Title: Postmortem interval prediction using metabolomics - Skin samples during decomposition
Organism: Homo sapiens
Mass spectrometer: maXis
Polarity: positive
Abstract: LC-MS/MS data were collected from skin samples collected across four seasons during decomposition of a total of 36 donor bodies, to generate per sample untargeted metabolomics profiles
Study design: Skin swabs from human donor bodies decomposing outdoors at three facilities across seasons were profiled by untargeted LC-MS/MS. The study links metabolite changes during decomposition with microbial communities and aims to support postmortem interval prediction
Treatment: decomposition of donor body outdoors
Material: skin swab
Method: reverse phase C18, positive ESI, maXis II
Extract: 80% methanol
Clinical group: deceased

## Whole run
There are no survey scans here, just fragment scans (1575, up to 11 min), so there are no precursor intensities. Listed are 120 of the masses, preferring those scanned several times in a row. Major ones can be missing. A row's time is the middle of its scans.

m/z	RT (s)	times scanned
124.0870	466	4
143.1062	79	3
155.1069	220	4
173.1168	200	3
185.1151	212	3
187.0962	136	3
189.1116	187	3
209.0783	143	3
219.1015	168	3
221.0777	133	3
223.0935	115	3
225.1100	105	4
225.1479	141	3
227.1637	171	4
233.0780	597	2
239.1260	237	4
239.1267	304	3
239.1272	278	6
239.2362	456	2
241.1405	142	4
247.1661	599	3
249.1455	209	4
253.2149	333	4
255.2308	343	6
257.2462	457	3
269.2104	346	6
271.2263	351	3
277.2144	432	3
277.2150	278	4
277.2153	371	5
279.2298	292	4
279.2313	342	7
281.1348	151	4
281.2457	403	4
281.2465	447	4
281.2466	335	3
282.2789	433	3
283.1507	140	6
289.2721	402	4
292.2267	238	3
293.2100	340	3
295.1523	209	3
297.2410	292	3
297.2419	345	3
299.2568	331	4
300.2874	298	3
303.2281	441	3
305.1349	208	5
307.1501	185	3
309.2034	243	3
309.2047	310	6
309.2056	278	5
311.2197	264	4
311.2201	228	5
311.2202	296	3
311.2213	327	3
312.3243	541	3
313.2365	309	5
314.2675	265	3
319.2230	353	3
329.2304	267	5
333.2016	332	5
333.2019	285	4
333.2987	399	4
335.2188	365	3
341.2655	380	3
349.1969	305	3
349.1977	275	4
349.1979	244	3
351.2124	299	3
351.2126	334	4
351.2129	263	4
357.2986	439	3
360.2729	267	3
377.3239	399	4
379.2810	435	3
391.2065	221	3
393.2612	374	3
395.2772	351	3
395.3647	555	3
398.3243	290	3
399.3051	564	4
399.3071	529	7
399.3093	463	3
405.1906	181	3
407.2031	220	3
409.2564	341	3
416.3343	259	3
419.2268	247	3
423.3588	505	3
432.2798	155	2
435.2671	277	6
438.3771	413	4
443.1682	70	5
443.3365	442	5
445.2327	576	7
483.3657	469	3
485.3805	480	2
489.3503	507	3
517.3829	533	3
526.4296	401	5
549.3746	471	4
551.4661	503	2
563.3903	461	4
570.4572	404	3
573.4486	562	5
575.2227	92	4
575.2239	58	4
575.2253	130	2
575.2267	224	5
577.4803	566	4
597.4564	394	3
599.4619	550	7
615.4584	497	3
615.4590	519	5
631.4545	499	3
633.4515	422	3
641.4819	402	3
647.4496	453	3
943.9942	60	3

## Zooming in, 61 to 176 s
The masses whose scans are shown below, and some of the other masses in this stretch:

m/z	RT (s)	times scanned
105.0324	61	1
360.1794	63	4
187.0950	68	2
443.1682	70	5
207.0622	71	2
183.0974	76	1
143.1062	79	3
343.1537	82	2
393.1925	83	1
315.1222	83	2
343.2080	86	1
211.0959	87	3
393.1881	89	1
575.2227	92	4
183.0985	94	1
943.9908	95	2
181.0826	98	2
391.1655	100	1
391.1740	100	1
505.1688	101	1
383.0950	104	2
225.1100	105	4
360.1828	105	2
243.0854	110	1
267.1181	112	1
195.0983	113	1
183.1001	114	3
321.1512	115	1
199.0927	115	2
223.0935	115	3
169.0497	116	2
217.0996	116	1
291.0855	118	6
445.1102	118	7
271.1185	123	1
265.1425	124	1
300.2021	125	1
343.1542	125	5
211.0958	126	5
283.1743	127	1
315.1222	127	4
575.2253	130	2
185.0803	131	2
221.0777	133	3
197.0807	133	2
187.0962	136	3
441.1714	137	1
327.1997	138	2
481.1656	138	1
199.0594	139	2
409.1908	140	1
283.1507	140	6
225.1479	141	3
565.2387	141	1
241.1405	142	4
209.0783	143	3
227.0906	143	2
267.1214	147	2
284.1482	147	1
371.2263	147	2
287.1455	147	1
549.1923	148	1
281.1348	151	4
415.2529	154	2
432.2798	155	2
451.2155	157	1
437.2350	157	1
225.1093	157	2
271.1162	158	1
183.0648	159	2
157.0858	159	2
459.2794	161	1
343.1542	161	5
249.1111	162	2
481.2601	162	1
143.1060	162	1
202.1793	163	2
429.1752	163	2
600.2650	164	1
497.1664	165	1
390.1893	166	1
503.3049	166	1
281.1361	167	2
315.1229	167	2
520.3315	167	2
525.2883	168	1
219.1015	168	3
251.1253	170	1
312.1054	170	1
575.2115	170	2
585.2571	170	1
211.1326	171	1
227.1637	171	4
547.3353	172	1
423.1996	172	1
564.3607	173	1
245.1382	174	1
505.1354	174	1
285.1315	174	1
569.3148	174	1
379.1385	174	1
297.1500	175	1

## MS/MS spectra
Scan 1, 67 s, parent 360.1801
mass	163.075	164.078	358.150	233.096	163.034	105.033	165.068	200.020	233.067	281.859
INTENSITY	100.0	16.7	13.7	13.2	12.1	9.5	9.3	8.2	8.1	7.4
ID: Ion formula probably C20H26NO5+.
Peak assignments:
  233.096 = C17H13O+
  163.075 = C10H11O2+
  105.033 = C7H5O+

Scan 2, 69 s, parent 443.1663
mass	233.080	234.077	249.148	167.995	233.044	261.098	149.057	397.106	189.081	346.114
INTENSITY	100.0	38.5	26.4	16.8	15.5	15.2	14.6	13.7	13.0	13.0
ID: Composition C22H28NaO8+; not identified further. This scan alone may not settle the call.

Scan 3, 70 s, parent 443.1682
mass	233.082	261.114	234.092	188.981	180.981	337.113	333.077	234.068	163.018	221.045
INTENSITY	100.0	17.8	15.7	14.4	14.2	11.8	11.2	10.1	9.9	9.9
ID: Composition C22H28NaO8+; not identified further. This scan alone may not settle the call.
Peak assignments:
  261.114 = C15H17O4+
  233.082 = C13H13O4+
  221.045 = C11H9O5+

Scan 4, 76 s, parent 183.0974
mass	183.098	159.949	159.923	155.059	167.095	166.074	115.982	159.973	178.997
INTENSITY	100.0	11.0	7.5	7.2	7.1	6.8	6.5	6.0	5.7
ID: Ion formula probably C6H11N6O+.

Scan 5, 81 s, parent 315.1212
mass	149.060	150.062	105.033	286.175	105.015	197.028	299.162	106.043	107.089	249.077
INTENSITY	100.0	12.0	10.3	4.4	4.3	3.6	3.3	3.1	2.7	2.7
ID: [M+H]+ of C18H18O5, probably Diethylene glycol dibenzoate, O=C(OCCOCCOC(=O)c1ccccc1)c1ccccc1.
Peak assignments:
  149.060 = C9H9O2+ (*CCOC(=O)c1ccccc1)
  105.033 = C7H5O+ benzoyl
Ranked candidates for C18H18O5 [M+H]+:
  Diethylene glycol dibenzoate, O=C(OCCOCCOC(=O)c1ccccc1)c1ccccc1: 0.83
  not listed: 0.17

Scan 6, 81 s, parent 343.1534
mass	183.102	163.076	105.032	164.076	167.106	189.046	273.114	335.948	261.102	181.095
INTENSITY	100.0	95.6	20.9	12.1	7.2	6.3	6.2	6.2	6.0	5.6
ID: Tentatively Di(propylene glycol) dibenzoate, CC(COCC(C)OC(=O)c1ccccc1)OC(=O)c1ccccc1 or a related isomer (C20H22O5, [M+H]+).
Peak assignments:
  273.114 = C16H17O4+
  183.102 = C10H15O3+
  167.106 = C10H15O2+
  163.076 = C10H11O2+
Ranked candidates for C20H22O5 [M+H]+:
  Di(propylene glycol) dibenzoate, CC(COCC(C)OC(=O)c1ccccc1)OC(=O)c1ccccc1: 0.30
  2-(2-benzoyloxypropoxy)propyl benzoate, CC(COC(=O)c1ccccc1)OCC(C)OC(=O)c1ccccc1: 0.20
  3-(3-benzoyloxypropoxy)propyl benzoate, O=C(OCCCOCCCOC(=O)c1ccccc1)c1ccccc1: 0.10
  3-(2-benzoyloxypropoxy)propyl benzoate, CC(COCCCOC(=O)c1ccccc1)OC(=O)c1ccccc1: 0.04
  not listed: 0.36

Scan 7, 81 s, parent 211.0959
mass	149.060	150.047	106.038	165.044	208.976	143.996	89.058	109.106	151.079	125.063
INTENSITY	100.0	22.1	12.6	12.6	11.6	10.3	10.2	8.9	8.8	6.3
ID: Ion formula probably C11H15O4+.
Peak assignments:
  149.060 = C9H9O2+
Ranked candidates for C11H14O4 [M+H]+:
  2-(2-Hydroxyethoxy)ethyl benzoate, O=C(OCCOCCO)c1ccccc1: 0.39
  not listed: 0.61

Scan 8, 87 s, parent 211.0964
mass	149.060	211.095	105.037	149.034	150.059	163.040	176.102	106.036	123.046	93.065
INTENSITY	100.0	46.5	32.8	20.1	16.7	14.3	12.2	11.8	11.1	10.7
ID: Composition C11H15O4+; not identified further. This scan alone may not settle the call.

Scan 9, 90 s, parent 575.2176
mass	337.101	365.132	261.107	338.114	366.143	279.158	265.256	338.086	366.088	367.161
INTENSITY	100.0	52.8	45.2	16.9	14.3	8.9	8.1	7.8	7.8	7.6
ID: Ion formula probably C31H36NaO9+. This scan alone may not settle the call. Some main peaks are unassigned, so the spectrum may be mixed.

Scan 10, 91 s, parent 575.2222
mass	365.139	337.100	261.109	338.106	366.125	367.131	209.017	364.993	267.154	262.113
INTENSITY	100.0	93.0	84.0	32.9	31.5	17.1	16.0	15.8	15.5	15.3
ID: Likely formula C31H36O9 ([M+Na]+, ion C31H36NaO9+). This scan alone may not settle the call.
Peak assignments:
  367.131 = C23H20NaO3+
  261.109 = C13H18NaO4+

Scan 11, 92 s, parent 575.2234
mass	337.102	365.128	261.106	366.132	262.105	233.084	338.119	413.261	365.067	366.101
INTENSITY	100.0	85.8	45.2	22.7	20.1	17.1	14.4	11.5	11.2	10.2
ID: Ion formula probably C31H36NaO9+. This scan alone may not settle the call. Some main peaks are unassigned, so the spectrum may be mixed.

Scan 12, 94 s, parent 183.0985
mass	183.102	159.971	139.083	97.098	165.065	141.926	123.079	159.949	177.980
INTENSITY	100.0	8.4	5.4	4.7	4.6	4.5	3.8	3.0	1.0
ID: Reads as inorganic or metal-containing ion. This scan alone may not settle the call.

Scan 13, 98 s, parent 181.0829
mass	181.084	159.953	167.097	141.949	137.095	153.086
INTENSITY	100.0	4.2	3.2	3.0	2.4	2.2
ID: Ion formula probably C8H14NaO3+. Another ion of the same compound would help confirm this.

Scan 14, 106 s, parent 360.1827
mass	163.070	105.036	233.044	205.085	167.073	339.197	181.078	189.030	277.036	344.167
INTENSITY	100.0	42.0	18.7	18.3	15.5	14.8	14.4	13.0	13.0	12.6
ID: Composition C20H26NO5+; not identified further. This scan alone may not settle the call. Some main peaks are unassigned, so the spectrum may be mixed.

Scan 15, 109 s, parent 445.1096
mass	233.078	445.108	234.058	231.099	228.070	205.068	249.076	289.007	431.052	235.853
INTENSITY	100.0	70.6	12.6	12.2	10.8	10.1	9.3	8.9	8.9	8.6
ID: Tentatively Oc1ccc(C2Oc3cc(OC4OCC(O)C(O)C4O)cc(O)c3CC2O)cc1O or a related isomer (C20H22O10, [M+Na]+). Another ion of the same compound would help confirm this.
Peak assignments:
  445.108 = C20H22NaO10+ precursor
  249.076 = C13H13O5+
  233.078 = C11H14NaO4+
  231.099 = C12H16NaO3+
  205.068 = C6H14NaO6+

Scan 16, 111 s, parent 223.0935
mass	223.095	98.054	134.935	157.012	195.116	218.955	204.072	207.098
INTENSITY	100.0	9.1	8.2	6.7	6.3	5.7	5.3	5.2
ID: Ion formula probably C12H15O4+. This scan alone may not settle the call.

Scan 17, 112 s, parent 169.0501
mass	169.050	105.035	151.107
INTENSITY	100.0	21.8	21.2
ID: Ion formula probably C8H9O4+. This scan alone may not settle the call.
Peak assignments:
  169.050 = C8H9O4+ precursor
  105.035 = C7H5O+
Ranked candidates for C8H8O4 [M+H]+:
  5-ethyl-5-methylcyclopentane-1,2,3,4-tetrone, CCC1(C)C(=O)C(=O)C(=O)C1=O: 0.16
  3-acetyl-5-ethylidene-4-hydroxyfuran-2-one, CC=C1OC(=O)C(C(C)=O)=C1O: 0.04
  not listed: 0.80

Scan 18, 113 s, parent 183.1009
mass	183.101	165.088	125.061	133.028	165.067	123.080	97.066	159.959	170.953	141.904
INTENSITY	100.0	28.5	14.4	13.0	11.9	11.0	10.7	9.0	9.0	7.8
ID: Ion formula probably C10H15O3+.

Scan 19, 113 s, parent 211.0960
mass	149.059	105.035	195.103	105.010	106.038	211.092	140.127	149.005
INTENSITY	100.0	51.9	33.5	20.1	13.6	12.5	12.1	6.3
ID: [M+H]+ of C11H14O4; best candidate, uncertain: 2-(2-Hydroxyethoxy)ethyl benzoate, O=C(OCCOCCO)c1ccccc1.
Peak assignments:
  149.059 = C9H9O2+
  105.035 = C7H5O+
Ranked candidates for C11H14O4 [M+H]+:
  2-(2-Hydroxyethoxy)ethyl benzoate, O=C(OCCOCCO)c1ccccc1: 0.53
  not listed: 0.47

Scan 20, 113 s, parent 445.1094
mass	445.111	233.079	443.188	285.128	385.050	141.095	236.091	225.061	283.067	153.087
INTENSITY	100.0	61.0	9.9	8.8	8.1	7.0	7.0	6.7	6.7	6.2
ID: Tentatively Oc1ccc(C2Oc3cc(OC4OCC(O)C(O)C4O)cc(O)c3CC2O)cc1O or a related isomer (C20H22O10, [M+Na]+). Another ion of the same compound would help confirm this.
Peak assignments:
  445.111 = C20H22NaO10+ precursor
  385.050 = C17H14NaO9+
  283.067 = C9H15O10+
  225.061 = C7H13O8+

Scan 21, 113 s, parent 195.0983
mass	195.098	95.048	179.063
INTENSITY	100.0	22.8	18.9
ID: Ion formula probably C9H16NaO3+. This scan alone may not settle the call.

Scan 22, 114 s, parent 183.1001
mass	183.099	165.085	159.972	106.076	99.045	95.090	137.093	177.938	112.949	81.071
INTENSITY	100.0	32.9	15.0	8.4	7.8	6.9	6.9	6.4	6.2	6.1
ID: No annotation.

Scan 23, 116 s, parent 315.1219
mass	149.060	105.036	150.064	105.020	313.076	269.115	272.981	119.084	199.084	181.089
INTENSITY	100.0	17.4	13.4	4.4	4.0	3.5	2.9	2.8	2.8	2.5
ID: [M+H]+ of C18H18O5, probably Diethylene glycol dibenzoate, O=C(OCCOCCOC(=O)c1ccccc1)c1ccccc1. This scan alone may not settle the call.
Peak assignments:
  149.060 = C9H9O2+ (*CCOC(=O)c1ccccc1)
Ranked candidates for C18H18O5 [M+H]+:
  Diethylene glycol dibenzoate, O=C(OCCOCCOC(=O)c1ccccc1)c1ccccc1: 0.87
  not listed: 0.13

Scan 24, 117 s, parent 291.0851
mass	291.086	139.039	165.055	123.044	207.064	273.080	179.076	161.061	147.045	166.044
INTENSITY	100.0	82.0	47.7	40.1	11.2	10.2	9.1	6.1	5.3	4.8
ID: [M+H]+ of C15H14O6, probably epicatechin, Oc1cc(O)c2c(c1)OC(c1ccc(O)c(O)c1)C(O)C2. Likely class: Flavonoids.
Peak assignments:
  291.086 = C15H15O6+ precursor
  207.064 = C11H11O4+
  165.055 = C9H9O3+
  161.061 = C10H9O2+
  147.045 = C9H7O2+
  139.039 = C7H7O3+
  123.044 = C7H7O2+
Ranked candidates for C15H14O6 [M+H]+:
  epicatechin, Oc1cc(O)c2c(c1)OC(c1ccc(O)c(O)c1)C(O)C2: 0.80
  not listed: 0.20

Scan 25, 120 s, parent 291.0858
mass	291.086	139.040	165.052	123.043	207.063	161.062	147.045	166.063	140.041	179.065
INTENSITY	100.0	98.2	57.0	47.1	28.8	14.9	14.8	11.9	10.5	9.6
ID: Tentatively epicatechin, Oc1cc(O)c2c(c1)OC(c1ccc(O)c(O)c1)C(O)C2 or a related isomer (C15H14O6, [M+H]+). Likely class: Flavonoids. This scan alone may not settle the call.
Peak assignments:
  291.086 = C15H15O6+ precursor
  207.063 = C11H11O4+
  147.045 = C9H7O2+
  139.040 = C7H7O3+
  123.043 = C7H7O2+
Ranked candidates for C15H14O6 [M+H]+:
  epicatechin, Oc1cc(O)c2c(c1)OC(c1ccc(O)c(O)c1)C(O)C2: 0.39
  2-(2,3-dihydroxyphenyl)-3,4-dihydro-2H-chromene-3,5,7-triol, Oc1cc(O)c2c(c1)OC(c1cccc(O)c1O)C(O)C2: 0.07
  O=C1C=CC(C2Oc3cc(O)cc(O)c3CC2O)CC1=O: 0.05
  Oc1cc(C2Oc3cccc(O)c3CC2O)cc(O)c1O: 0.03
  not listed: 0.46

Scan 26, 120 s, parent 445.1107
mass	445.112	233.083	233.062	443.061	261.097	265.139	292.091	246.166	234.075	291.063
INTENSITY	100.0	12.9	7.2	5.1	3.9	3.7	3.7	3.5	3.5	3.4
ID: Tentatively Oc1ccc(C2Oc3cc(OC4OCC(O)C(O)C4O)cc(O)c3CC2O)cc1O or a related isomer (C20H22O10, [M+Na]+). Another ion of the same compound would help confirm this.
Peak assignments:
  445.112 = C20H22NaO10+ precursor
  233.083 = C13H13O4+

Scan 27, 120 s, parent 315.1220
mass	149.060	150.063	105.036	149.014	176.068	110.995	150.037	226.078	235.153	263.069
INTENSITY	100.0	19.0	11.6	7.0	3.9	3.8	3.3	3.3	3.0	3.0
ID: [M+H]+ of C18H18O5, probably Diethylene glycol dibenzoate, O=C(OCCOCCOC(=O)c1ccccc1)c1ccccc1. This scan alone may not settle the call.
Peak assignments:
  149.060 = C9H9O2+ (*CCOC(=O)c1ccccc1)
Ranked candidates for C18H18O5 [M+H]+:
  Diethylene glycol dibenzoate, O=C(OCCOCCOC(=O)c1ccccc1)c1ccccc1: 0.71
  not listed: 0.29

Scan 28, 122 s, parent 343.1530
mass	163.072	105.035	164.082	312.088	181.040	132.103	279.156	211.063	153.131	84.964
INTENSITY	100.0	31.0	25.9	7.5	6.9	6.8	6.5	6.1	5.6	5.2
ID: Composition C20H23O5+; not identified further. This scan alone may not settle the call. Some main peaks are unassigned, so the spectrum may be mixed.

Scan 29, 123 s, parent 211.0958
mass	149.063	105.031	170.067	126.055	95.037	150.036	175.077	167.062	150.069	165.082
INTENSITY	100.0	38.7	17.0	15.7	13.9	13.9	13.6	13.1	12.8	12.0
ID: Composition C11H15O4+; not identified further. This scan alone may not settle the call. Some main peaks are unassigned, so the spectrum may be mixed.

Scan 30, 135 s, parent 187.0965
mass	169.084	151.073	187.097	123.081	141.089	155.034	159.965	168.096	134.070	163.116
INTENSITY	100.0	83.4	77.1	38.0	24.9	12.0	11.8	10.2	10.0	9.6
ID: Composition C9H15O4+; not identified further. This scan alone may not settle the call.

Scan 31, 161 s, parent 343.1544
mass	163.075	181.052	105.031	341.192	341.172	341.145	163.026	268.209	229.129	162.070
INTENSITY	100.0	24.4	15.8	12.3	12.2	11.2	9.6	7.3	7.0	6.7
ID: [M+H]+ of C20H22O5; probably Di(propylene glycol) dibenzoate, CC(COCC(C)OC(=O)c1ccccc1)OC(=O)c1ccccc1 or a near isomer.
Peak assignments:
  163.075 = C10H11O2+
Ranked candidates for C20H22O5 [M+H]+:
  Di(propylene glycol) dibenzoate, CC(COCC(C)OC(=O)c1ccccc1)OC(=O)c1ccccc1: 0.43
  not listed: 0.57

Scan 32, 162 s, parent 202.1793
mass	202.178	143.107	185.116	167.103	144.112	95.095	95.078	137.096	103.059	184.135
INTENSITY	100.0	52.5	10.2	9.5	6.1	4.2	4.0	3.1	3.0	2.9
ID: Composition C11H24NO2+; not identified further. This scan alone may not settle the call.
Peak assignments:
  202.178 = C11H24NO2+ precursor
  143.107 = C8H15O2+
Ranked candidates for C11H24NO2 [M]+:
  Hexanoylcholine, CCCCCC(=O)OCC[N+](C)(C)C: 0.08
  2-(2,3-dimethylbutanoyloxy)ethyl-trimethylazanium, CC(C)C(C)C(=O)OCC[N+](C)(C)C: 0.03
  not listed: 0.89

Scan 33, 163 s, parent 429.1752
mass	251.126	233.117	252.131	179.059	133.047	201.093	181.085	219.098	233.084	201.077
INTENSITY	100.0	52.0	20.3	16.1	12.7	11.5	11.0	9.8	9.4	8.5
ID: Tentative formulas, best first: C21H25N4O6+ 0.10.

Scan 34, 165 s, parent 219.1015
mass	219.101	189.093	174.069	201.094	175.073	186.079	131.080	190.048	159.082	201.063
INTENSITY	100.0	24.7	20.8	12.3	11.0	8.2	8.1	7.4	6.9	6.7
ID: Ion formula probably C13H15O3+.

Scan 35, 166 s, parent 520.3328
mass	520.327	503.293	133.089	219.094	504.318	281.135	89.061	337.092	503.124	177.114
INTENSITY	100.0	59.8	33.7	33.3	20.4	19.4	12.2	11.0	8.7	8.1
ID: Ion formula probably C22H50NO12+.

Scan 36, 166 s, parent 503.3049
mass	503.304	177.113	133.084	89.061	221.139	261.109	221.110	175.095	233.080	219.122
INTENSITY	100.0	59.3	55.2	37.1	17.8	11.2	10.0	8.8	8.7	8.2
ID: [M+H]+ of C22H46O12, probably undecaethylene glycol, OCCOCCOCCOCCOCCOCCOCCOCCOCCOCCOCCO. Likely class: Organooxygen compounds.
Peak assignments:
  503.304 = C22H47O12+ precursor
  233.080 = C13H13O4+
  221.139 = C10H21O5+ (*CCOCCOCCOCCOCCO)
  219.122 = C10H19O5+
  177.113 = C8H17O4+ (*CCOCCOCCOCCO)
  133.084 = C6H13O3+ (*CCOCCOCCO)
  89.061 = C4H9O2+ (*CCOCCO)
Ranked candidates for C22H46O12 [M+H]+:
  undecaethylene glycol, OCCOCCOCCOCCOCCOCCOCCOCCOCCOCCOCCO: 0.85
  not listed: 0.15

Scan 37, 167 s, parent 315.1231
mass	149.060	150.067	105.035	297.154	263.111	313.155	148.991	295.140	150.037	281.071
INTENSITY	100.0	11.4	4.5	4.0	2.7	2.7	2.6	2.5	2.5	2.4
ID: [M+H]+ of C18H18O5; best candidate, uncertain: Diethylene glycol dibenzoate, O=C(OCCOCCOC(=O)c1ccccc1)c1ccccc1. This scan alone may not settle the call.
Peak assignments:
  149.060 = C9H9O2+
  105.035 = C7H5O+
Ranked candidates for C18H18O5 [M+H]+:
  Diethylene glycol dibenzoate, O=C(OCCOCCOC(=O)c1ccccc1)c1ccccc1: 0.60
  not listed: 0.40

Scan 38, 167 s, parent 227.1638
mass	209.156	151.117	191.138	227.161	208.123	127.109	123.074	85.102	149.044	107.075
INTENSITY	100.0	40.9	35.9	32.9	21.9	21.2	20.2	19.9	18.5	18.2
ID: Ion formula probably C13H23O3+.

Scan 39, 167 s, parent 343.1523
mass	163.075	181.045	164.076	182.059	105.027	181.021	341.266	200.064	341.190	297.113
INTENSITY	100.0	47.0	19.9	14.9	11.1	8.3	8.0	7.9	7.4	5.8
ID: Ion formula probably C20H23O5+.
Peak assignments:
  297.113 = C18H17O4+
  163.075 = C10H11O2+
Ranked candidates for C20H22O5 [M+H]+:
  Di(propylene glycol) dibenzoate, CC(COCC(C)OC(=O)c1ccccc1)OC(=O)c1ccccc1: 0.13
  not listed: 0.87

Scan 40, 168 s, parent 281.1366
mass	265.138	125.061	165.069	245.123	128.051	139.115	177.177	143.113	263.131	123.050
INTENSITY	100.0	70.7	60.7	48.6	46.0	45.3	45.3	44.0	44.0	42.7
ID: By mass alone: 125.061 C7H9O2+.

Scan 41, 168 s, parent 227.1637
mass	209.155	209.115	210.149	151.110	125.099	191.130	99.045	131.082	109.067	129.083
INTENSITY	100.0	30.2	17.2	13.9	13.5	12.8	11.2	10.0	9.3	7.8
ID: Likely formula C13H22O3 ([M+H]+, ion C13H23O3+).
Peak assignments:
  209.155 = C13H21O2+
  151.110 = C10H15O+
  99.045 = C5H7O2+
Ranked candidates for C13H22O3 [M+H]+:
  CCC1OC(CC)C2C3OC(CC3CO)C12: 0.10
  CC12CCC(O)C(C)(C)C13CCC(C2)OO3: 0.06
  not listed: 0.84

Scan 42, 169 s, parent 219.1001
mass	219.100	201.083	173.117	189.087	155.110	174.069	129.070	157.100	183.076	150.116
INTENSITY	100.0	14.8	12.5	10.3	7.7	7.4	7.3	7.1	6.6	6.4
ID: Composition C13H15O3+; not identified further. This scan alone may not settle the call.

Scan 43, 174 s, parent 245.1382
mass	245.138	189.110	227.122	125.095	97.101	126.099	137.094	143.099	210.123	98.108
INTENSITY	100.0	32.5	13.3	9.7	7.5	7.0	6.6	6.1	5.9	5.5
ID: Composition C12H21O5+; not identified further. This scan alone may not settle the call.

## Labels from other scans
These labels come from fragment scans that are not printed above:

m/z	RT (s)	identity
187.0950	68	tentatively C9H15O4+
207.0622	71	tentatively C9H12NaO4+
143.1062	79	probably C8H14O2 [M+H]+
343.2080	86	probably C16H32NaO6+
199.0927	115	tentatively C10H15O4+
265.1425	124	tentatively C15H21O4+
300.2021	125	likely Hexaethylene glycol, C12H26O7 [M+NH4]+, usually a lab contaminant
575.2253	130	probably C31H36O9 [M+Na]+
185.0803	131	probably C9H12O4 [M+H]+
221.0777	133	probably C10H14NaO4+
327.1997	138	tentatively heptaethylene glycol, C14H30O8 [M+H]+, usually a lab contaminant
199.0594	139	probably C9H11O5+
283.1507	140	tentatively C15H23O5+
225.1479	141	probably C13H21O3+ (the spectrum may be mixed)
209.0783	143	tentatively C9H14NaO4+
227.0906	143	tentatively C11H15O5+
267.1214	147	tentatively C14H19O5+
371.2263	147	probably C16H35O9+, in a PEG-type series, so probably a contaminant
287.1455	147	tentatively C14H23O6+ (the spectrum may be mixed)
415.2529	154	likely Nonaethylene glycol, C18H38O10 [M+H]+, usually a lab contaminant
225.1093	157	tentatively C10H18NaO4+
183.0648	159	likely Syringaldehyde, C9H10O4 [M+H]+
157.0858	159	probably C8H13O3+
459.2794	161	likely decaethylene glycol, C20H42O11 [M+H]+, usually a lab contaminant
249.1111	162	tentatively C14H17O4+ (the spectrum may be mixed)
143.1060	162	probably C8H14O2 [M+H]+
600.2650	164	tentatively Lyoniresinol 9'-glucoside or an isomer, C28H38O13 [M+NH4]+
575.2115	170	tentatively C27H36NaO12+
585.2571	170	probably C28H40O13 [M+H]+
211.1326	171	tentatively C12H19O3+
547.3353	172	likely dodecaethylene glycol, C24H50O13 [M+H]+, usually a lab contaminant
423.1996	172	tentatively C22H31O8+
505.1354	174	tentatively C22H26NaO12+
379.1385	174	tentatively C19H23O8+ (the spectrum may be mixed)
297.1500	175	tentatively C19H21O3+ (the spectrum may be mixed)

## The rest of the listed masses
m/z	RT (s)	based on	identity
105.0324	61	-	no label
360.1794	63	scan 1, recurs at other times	tentatively C20H26NO5+ (perhaps background, or a peak's tail)
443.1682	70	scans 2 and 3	probably C22H28NaO8+
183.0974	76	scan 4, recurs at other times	tentatively C6H11N6O+ (perhaps background, or a peak's tail)
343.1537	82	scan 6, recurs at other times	tentatively Di(propylene glycol) dibenzoate or an isomer, C20H22O5 [M+H]+, usually a lab contaminant (perhaps background, or a peak's tail)
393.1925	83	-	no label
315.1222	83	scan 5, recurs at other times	likely Diethylene glycol dibenzoate, C18H18O5 [M+H]+, usually a lab contaminant (perhaps background, or a peak's tail)
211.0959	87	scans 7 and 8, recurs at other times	tentatively C11H15O4+ (perhaps background, or a peak's tail)
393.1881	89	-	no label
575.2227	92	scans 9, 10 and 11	probably C31H36O9 [M+Na]+
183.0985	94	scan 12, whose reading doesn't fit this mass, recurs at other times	no label (perhaps background, or a peak's tail)
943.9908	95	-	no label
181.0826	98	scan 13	tentatively C8H14NaO3+
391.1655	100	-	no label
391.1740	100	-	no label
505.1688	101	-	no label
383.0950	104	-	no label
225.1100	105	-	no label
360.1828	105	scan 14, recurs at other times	probably C20H26NO5+ (the spectrum may be mixed) (perhaps background, or a peak's tail)
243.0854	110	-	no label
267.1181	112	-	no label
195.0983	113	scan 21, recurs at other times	tentatively C9H16NaO3+ (perhaps background, or a peak's tail)
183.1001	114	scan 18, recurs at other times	tentatively C10H15O3+ (perhaps background, or a peak's tail)
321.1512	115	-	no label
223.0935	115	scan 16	tentatively C12H15O4+
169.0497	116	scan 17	tentatively C8H9O4+
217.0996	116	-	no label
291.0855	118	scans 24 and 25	likely epicatechin, C15H14O6 [M+H]+
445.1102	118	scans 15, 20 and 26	tentatively Oc1ccc(C2Oc3cc(OC4OCC(O)C(O)C4O)cc(O)c3CC2O)cc1O or an isomer, C20H22O10 [M+Na]+
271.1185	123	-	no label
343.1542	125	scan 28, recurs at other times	probably C20H23O5+ (the spectrum may be mixed) (perhaps background, or a peak's tail)
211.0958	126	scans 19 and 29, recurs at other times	tentatively 2-(2-Hydroxyethoxy)ethyl benzoate, C11H14O4 [M+H]+, usually a lab contaminant (perhaps background, or a peak's tail)
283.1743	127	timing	probably [M+H]+ of the molecule that gives 300.2021 (likely Hexaethylene glycol), usually a lab contaminant
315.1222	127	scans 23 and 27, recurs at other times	likely Diethylene glycol dibenzoate, C18H18O5 [M+H]+, usually a lab contaminant (perhaps background, or a peak's tail)
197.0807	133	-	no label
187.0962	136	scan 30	probably C9H15O4+
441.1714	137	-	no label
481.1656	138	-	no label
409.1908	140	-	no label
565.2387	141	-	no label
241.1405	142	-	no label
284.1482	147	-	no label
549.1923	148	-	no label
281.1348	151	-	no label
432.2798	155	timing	probably [M+NH4]+ of the molecule that gives 415.2529 (likely Nonaethylene glycol), usually a lab contaminant
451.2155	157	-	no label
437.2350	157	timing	probably [M+Na]+ of the molecule that gives 415.2529 (likely Nonaethylene glycol), usually a lab contaminant
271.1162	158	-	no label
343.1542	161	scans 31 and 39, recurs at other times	likely Di(propylene glycol) dibenzoate or an isomer, C20H22O5 [M+H]+, usually a lab contaminant (perhaps background, or a peak's tail)
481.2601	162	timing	probably [M+Na]+ of the molecule that gives 459.2794 (likely decaethylene glycol), usually a lab contaminant
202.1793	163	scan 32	probably C11H24NO2+
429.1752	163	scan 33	no label
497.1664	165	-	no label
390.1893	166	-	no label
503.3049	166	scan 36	likely undecaethylene glycol, C22H46O12 [M+H]+, usually a lab contaminant
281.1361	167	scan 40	no label
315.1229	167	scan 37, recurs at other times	tentatively Diethylene glycol dibenzoate, C18H18O5 [M+H]+, usually a lab contaminant (perhaps background, or a peak's tail)
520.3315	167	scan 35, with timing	probably [M+NH4]+ of the molecule that gives 503.3049 (likely undecaethylene glycol), usually a lab contaminant
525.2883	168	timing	probably [M+Na]+ of the molecule that gives 503.3049 (likely undecaethylene glycol), usually a lab contaminant
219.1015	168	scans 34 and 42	tentatively C13H15O3+
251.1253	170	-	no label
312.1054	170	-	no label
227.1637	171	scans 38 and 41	probably C13H22O3 [M+H]+
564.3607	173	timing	probably [M+NH4]+ of the molecule that gives 547.3353 (likely dodecaethylene glycol), usually a lab contaminant
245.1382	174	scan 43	probably C12H21O5+
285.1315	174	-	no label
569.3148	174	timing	probably [M+Na]+ of the molecule that gives 547.3353 (likely dodecaethylene glycol), usually a lab contaminant

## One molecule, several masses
- At 125 s, 2 masses probably come from one molecule, likely Hexaethylene glycol (C12H26O7), usually a lab contaminant: 300.2021 [M+NH4]+ and 283.1743 [M+H]+.
- At 154 s, 3 masses probably come from one molecule, likely Nonaethylene glycol (C18H38O10), usually a lab contaminant: 415.2529 [M+H]+, 437.2350 [M+Na]+ and 432.2798 [M+NH4]+.
- At 161 s, 2 masses probably come from one molecule, likely decaethylene glycol (C20H42O11), usually a lab contaminant: 459.2794 [M+H]+ and 481.2601 [M+Na]+.
- At 166 s, 3 masses probably come from one molecule, likely undecaethylene glycol (C22H46O12), usually a lab contaminant: 503.3049 [M+H]+, 525.2883 [M+Na]+ and 520.3315 [M+NH4]+.
- At 172 s, 3 masses probably come from one molecule, likely dodecaethylene glycol (C24H50O13), usually a lab contaminant: 547.3353 [M+H]+, 569.3148 [M+Na]+ and 564.3607 [M+NH4]+.